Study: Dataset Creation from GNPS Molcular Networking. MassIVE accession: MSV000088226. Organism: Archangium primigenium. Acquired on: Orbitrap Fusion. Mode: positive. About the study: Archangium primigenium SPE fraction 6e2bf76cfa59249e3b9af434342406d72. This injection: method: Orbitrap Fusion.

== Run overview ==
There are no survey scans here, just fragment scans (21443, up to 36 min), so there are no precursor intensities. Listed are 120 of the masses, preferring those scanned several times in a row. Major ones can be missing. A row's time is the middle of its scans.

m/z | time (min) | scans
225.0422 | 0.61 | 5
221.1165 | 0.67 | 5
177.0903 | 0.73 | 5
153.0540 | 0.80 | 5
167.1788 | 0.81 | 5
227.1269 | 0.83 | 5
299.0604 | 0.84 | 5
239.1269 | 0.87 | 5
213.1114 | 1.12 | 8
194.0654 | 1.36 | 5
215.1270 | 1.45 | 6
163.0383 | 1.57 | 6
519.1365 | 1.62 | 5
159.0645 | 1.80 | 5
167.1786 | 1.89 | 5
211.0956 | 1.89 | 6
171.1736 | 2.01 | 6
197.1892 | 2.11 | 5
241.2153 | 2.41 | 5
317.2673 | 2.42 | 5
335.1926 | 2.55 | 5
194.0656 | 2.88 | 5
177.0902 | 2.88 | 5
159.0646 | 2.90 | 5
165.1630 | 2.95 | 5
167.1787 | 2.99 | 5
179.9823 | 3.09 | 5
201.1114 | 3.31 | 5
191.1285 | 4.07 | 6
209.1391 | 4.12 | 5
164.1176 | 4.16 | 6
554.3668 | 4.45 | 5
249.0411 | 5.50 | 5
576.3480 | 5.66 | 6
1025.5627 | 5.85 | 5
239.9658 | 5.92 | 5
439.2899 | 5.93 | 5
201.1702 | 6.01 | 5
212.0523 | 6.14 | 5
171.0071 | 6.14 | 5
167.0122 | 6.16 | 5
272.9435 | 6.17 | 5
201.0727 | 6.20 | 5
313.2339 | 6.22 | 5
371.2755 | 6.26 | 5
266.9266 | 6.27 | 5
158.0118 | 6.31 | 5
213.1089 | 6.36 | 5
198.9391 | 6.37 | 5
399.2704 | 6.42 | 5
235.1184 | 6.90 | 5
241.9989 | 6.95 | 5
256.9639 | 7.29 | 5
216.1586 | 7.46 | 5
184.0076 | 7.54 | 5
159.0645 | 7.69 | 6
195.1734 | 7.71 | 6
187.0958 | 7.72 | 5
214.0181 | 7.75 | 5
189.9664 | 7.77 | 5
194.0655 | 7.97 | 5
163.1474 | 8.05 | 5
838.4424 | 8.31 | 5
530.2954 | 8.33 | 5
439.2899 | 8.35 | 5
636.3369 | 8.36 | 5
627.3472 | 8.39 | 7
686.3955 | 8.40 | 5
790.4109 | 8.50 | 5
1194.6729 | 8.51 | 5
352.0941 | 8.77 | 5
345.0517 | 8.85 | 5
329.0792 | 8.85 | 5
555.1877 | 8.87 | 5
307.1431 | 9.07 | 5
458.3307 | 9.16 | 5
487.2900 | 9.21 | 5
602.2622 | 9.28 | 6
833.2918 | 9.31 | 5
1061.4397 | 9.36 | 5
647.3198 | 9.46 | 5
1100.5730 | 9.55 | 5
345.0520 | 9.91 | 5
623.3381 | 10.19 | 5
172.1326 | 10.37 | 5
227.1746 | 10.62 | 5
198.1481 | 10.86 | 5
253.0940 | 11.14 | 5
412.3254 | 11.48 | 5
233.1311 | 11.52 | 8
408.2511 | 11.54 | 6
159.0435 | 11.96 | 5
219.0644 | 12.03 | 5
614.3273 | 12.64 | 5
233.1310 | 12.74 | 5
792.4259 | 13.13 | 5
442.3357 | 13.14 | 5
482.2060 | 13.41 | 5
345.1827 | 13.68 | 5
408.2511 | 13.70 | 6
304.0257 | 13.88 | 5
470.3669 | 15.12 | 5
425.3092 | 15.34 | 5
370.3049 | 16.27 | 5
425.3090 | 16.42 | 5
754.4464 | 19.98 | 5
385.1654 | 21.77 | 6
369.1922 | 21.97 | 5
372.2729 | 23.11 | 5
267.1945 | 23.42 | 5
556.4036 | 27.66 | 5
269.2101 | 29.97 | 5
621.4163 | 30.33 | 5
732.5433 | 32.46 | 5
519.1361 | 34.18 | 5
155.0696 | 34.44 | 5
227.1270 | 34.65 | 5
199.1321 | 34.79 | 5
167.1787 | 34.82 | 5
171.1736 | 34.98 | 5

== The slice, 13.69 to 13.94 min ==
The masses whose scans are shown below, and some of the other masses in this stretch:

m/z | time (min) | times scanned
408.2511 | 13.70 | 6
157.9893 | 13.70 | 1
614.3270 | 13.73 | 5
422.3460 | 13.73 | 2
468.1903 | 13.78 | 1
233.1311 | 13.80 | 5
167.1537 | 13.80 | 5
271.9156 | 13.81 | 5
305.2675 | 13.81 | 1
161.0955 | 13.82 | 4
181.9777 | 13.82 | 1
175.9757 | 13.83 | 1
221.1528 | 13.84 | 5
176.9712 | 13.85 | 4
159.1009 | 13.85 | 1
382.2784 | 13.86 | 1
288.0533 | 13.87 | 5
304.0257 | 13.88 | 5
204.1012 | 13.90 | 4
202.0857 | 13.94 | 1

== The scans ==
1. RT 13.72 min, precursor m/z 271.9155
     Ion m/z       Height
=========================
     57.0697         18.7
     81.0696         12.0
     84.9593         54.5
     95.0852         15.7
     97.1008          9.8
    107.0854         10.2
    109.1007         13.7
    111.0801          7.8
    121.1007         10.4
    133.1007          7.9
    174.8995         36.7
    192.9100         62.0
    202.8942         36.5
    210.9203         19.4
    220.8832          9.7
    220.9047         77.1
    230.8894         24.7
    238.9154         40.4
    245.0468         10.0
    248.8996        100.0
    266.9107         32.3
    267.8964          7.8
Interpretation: Small ions: 57.0697 C4H9+.

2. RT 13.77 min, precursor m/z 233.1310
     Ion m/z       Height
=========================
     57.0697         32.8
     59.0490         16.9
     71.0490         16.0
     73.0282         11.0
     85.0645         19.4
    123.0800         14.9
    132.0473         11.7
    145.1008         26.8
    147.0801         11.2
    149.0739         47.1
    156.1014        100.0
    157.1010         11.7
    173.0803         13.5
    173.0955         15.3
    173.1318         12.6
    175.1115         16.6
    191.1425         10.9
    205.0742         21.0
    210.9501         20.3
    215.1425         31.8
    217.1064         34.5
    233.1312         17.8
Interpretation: Ion formula probably C10H21N2O2S+.
Peak assignments: 57.0697 C4H9+; 59.0490 C3H7O+; 71.0490 C4H7O+; 73.0282 C3H5O2+; 85.0645 C5H9O+; 123.0800 C8H11O+; 132.0473 C5H10NOS+; 149.0739 C5H13N2OS+; 156.1014 C8H14NO2+; 233.1312 C10H21N2O2S+ precursor

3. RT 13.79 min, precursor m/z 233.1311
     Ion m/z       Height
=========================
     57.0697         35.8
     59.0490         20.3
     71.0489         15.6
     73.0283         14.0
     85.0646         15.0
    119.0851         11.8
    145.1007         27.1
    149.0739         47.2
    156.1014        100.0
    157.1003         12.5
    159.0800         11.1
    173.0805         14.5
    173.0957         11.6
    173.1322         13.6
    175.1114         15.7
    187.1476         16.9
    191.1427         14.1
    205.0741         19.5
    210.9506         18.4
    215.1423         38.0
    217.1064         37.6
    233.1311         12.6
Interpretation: Ion formula probably C10H21N2O2S+.
Peak assignments: 57.0697 C4H9+; 59.0490 C3H7O+; 71.0489 C4H7O+; 73.0283 C3H5O2+; 85.0646 C5H9O+; 119.0851 C9H11+; 149.0739 C5H13N2OS+; 156.1014 C8H14NO2+; 233.1311 C10H21N2O2S+ precursor

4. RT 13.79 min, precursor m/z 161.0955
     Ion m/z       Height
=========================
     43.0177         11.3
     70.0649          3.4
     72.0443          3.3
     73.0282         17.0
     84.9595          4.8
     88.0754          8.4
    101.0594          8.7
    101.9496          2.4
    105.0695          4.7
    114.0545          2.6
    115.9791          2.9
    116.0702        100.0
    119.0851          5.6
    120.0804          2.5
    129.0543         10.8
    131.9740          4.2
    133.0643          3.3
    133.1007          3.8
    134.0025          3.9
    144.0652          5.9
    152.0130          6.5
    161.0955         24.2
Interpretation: Ion formula probably C11H13O+. This spectrum alone may not be enough to confirm it. Much of the strong signal is not assigned to this ion.

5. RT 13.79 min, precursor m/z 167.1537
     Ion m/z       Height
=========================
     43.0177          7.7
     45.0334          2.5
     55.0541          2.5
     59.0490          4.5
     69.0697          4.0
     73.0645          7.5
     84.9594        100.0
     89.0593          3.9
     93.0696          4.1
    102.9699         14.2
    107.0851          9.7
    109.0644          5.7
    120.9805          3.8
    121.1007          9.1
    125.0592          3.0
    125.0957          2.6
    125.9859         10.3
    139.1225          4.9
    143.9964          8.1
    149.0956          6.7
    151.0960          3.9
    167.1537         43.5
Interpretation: Ion formula probably C10H19N2+. This spectrum alone may not be enough to confirm it. Much of the strong signal is not assigned to this ion.

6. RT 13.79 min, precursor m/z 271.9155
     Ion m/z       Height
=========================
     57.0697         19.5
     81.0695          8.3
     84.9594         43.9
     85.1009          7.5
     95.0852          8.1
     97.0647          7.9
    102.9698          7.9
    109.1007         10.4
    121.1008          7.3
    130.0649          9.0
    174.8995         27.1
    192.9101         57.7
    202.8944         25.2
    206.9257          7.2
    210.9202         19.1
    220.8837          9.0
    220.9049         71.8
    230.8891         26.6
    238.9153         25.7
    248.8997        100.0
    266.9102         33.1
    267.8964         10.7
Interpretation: Small ions: 57.0697 C4H9+.

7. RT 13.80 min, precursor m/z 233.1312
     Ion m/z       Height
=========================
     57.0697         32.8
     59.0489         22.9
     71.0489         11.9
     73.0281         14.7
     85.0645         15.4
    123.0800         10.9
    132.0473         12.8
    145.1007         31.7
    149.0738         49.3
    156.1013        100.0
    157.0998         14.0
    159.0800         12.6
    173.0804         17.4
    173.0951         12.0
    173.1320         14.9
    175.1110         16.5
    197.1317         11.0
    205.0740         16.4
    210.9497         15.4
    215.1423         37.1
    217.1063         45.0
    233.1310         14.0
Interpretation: Ion formula probably C10H21N2O2S+.
Peak assignments: 57.0697 C4H9+; 59.0489 C3H7O+; 71.0489 C4H7O+; 73.0281 C3H5O2+; 85.0645 C5H9O+; 123.0800 C8H11O+; 132.0473 C5H10NOS+; 149.0738 C5H13N2OS+; 156.1013 C8H14NO2+; 233.1310 C10H21N2O2S+ precursor

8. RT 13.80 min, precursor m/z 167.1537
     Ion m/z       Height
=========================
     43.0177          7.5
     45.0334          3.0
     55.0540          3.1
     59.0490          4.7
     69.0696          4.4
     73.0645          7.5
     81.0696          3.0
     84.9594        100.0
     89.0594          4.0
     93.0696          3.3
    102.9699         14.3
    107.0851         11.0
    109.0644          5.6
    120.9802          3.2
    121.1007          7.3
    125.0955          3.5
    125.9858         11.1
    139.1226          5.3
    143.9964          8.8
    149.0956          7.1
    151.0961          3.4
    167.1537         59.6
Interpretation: Ion formula probably C10H19N2+. This spectrum alone may not be enough to confirm it. Much of the strong signal is not assigned to this ion.

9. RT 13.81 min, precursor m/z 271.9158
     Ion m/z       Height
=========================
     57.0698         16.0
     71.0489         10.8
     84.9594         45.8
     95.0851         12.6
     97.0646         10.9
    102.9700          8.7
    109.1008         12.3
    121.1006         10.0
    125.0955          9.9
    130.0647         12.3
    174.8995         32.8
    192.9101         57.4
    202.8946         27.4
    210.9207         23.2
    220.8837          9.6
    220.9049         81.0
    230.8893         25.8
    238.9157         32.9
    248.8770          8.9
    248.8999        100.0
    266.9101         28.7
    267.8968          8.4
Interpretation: Small ions: 71.0489 C4H7O+, 57.0698 C4H9+.

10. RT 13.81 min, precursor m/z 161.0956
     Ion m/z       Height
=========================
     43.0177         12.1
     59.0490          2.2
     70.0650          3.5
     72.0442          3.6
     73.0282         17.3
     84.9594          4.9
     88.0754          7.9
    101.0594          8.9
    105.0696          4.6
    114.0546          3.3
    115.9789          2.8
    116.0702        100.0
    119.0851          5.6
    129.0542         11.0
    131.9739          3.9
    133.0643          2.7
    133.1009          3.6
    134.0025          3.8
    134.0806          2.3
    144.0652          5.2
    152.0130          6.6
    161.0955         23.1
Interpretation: Ion formula probably C11H13O+. This spectrum alone may not be enough to confirm it. Much of the strong signal is not assigned to this ion.

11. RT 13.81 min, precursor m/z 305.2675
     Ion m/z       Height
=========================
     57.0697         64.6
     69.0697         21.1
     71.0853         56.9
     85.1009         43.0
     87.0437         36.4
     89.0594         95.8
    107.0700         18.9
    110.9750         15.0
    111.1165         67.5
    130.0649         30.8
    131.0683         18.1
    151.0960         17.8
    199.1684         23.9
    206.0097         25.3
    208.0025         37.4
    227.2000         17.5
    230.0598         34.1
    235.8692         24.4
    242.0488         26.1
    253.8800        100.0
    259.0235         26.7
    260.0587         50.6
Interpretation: Ion formula probably C17H37O4+. This spectrum alone may not be enough to confirm it.
Chance of each structure for C17H36O4 [M+H]+: 2-[2-(2-undecoxyethoxy)ethoxy]ethanol, CCCCCCCCCCCOCCOCCOCCO 10%; something else 90%
Peak assignments: 57.0697 C4H9+; 69.0697 C5H9+; 71.0853 C5H11+; 85.1009 C6H13+; 87.0437 C4H7O2+; 107.0700 C4H11O3+; 111.1165 C8H15+; 151.0960 C6H15O4+; 227.2000 C14H27O2+

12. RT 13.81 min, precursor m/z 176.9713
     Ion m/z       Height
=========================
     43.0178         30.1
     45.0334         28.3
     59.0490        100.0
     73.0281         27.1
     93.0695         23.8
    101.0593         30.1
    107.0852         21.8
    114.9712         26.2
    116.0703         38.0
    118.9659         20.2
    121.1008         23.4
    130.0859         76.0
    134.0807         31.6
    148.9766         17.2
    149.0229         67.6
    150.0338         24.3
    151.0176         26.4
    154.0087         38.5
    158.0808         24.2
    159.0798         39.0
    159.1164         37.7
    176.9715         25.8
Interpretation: Losses from the precursor: CO to 148.9766.

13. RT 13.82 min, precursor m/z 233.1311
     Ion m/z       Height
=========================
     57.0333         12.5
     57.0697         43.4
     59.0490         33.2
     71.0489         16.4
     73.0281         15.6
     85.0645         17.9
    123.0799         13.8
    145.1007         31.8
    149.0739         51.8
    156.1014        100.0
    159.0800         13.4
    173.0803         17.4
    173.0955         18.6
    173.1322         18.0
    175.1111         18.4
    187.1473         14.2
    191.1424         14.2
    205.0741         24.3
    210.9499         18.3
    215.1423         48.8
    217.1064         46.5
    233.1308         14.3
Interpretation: Ion formula probably C10H21N2O2S+.
Peak assignments: 57.0333 C3H5O+; 57.0697 C4H9+; 59.0490 C3H7O+; 71.0489 C4H7O+; 73.0281 C3H5O2+; 85.0645 C5H9O+; 123.0799 C8H11O+; 149.0739 C5H13N2OS+; 156.1014 C8H14NO2+; 233.1308 C10H21N2O2S+ precursor

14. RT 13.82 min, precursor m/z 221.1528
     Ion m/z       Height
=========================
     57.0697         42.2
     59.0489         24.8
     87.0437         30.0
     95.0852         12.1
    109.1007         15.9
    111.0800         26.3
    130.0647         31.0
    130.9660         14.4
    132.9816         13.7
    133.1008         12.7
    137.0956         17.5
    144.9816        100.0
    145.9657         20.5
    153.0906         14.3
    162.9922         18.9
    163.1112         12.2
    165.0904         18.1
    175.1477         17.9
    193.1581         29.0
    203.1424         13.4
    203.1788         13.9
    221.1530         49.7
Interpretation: Ion C14H21O2+, likely [M+H]+ of C14H20O2; structure open.
Peak assignments: 57.0697 C4H9+; 59.0489 C3H7O+; 87.0437 C4H7O2+; 95.0852 C7H11+; 109.1007 C8H13+; 111.0800 C7H11O+; 133.1008 C10H13+; 137.0956 C9H13O+; 153.0906 C9H13O2+; 163.1112 C11H15O+; 165.0904 C10H13O2+; 175.1477 C13H19+; 193.1581 C13H21O+; 203.1424 C14H19O+; 221.1530 C14H21O2+ precursor

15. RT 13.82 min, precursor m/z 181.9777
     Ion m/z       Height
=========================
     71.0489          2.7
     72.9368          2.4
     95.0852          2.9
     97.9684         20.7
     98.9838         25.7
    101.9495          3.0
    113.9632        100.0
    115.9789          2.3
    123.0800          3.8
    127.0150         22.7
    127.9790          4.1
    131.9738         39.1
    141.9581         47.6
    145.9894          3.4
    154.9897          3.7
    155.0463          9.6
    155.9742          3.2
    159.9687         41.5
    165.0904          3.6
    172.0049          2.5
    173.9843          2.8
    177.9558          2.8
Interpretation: Likely inorganic or metal-containing ion.

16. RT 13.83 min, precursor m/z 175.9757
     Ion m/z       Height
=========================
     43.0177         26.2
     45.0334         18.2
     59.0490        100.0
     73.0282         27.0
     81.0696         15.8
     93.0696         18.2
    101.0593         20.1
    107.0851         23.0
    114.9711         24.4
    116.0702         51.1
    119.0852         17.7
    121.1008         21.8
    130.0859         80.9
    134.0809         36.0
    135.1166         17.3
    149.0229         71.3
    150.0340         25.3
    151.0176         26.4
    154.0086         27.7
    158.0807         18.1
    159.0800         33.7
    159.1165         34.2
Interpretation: Small ions: 43.0177 C2H3O+.

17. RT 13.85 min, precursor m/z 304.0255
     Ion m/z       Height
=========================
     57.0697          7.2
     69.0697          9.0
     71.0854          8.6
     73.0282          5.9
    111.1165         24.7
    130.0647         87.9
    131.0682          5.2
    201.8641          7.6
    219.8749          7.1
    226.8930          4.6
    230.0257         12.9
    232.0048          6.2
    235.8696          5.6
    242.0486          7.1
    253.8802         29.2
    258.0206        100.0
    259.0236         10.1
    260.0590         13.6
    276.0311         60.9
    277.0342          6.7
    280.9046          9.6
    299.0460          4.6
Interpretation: Losses from the precursor: CO to 276.0311, CH2O2 to 258.0206, C2H2O3 to 230.0257. Small ions: 130.0647 C9H8N+, 73.0282 C3H5O2+, 71.0854 C5H11+, 69.0697 C5H9+, 57.0697 C4H9+. Tentative formulas, best first: C14H10NO5S+ 0.13.

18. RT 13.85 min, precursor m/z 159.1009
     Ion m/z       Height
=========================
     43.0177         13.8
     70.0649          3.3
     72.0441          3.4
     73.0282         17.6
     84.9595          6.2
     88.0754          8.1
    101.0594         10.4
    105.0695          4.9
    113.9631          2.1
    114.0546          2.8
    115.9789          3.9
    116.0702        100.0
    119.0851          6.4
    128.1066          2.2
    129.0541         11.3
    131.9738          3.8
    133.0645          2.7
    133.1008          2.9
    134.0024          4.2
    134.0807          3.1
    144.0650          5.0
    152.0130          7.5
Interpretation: Ion C8H15O3+, likely [M+H]+ of C8H14O3; structure open. Much of the strong signal is not assigned to this ion.

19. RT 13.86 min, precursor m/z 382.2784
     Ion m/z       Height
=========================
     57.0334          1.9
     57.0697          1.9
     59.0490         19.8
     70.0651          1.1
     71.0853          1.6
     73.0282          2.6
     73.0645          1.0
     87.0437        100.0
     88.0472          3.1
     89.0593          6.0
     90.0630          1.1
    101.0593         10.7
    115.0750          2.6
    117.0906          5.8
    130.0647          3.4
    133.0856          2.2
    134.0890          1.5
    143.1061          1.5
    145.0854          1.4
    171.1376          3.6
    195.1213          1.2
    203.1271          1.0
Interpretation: Ion C18H40NO7+, likely [M+NH4]+ of C18H36O7; structure open.
Peak assignments: 59.0490 C3H7O+; 87.0437 C4H7O2+; 89.0593 C4H9O2+; 101.0593 C5H9O2+; 117.0906 C6H13O2+

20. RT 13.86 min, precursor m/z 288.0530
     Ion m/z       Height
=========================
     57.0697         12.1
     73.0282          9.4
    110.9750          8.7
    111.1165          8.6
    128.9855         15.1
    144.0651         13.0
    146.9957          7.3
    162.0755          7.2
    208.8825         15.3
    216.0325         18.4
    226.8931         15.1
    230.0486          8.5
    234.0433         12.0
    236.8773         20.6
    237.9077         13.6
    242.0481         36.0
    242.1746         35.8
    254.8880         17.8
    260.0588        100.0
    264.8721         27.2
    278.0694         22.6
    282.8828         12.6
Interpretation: Losses from the precursor: CO to 260.0588, CH2O2 to 242.0481. Small ions: 162.0755 C6H12NO4+, 144.0651 C6H10NO3+, 73.0282 C3H5O2+, 57.0697 C4H9+.

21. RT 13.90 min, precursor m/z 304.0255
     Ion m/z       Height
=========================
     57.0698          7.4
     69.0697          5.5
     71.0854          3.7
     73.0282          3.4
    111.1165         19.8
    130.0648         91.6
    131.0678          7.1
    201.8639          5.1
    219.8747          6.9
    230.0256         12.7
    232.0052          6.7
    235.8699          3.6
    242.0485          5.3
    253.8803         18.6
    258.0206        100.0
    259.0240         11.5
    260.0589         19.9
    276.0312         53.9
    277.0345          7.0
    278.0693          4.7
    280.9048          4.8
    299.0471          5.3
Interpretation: Losses from the precursor: CO to 276.0312, CH2O2 to 258.0206, C2H2O3 to 230.0256. Small ions: 130.0648 C9H8N+, 69.0697 C5H9+, 57.0698 C4H9+. Tentative formulas, best first: C14H10NO5S+ 0.12.

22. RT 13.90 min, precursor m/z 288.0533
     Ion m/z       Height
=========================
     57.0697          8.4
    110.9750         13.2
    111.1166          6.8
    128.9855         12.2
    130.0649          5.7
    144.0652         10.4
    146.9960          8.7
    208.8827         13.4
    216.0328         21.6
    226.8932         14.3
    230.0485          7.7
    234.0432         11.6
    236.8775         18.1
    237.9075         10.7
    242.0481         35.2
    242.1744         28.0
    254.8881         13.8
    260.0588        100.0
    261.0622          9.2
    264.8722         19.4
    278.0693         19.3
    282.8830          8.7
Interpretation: Losses from the precursor: CO to 260.0588, CH2O2 to 242.0481. Small ions: 144.0652 C6H10NO3+, 130.0649 C9H8N+, 57.0697 C4H9+.

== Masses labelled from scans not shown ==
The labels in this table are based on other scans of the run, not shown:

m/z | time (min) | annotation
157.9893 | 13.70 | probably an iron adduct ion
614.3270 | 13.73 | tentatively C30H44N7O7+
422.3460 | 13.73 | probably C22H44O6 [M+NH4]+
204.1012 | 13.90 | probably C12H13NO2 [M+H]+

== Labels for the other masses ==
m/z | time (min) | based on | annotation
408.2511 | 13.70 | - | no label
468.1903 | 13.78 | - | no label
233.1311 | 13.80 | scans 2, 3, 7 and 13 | tentatively C10H21N2O2S+
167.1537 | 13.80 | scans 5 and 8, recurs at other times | tentatively C10H19N2+ (the spectrum may be mixed) (perhaps background, or a peak's tail)
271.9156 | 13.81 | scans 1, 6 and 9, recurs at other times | no label (perhaps background, or a peak's tail)
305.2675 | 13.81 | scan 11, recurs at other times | tentatively C17H37O4+ (perhaps background, or a peak's tail)
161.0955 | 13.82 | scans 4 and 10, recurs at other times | tentatively C11H13O+ (the spectrum may be mixed) (perhaps background, or a peak's tail)
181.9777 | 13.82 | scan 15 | probably an inorganic or metal-containing ion
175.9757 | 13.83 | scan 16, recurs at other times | no label (perhaps background, or a peak's tail)
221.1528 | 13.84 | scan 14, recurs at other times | probably C14H20O2 [M+H]+ (perhaps background, or a peak's tail)
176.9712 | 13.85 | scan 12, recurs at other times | no label (perhaps background, or a peak's tail)
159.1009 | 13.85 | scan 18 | probably C8H14O3 [M+H]+ (the spectrum may be mixed)
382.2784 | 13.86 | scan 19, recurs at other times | probably C18H36O7 [M+NH4]+ (perhaps background, or a peak's tail)
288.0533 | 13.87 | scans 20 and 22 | no label
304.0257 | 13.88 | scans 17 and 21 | no label
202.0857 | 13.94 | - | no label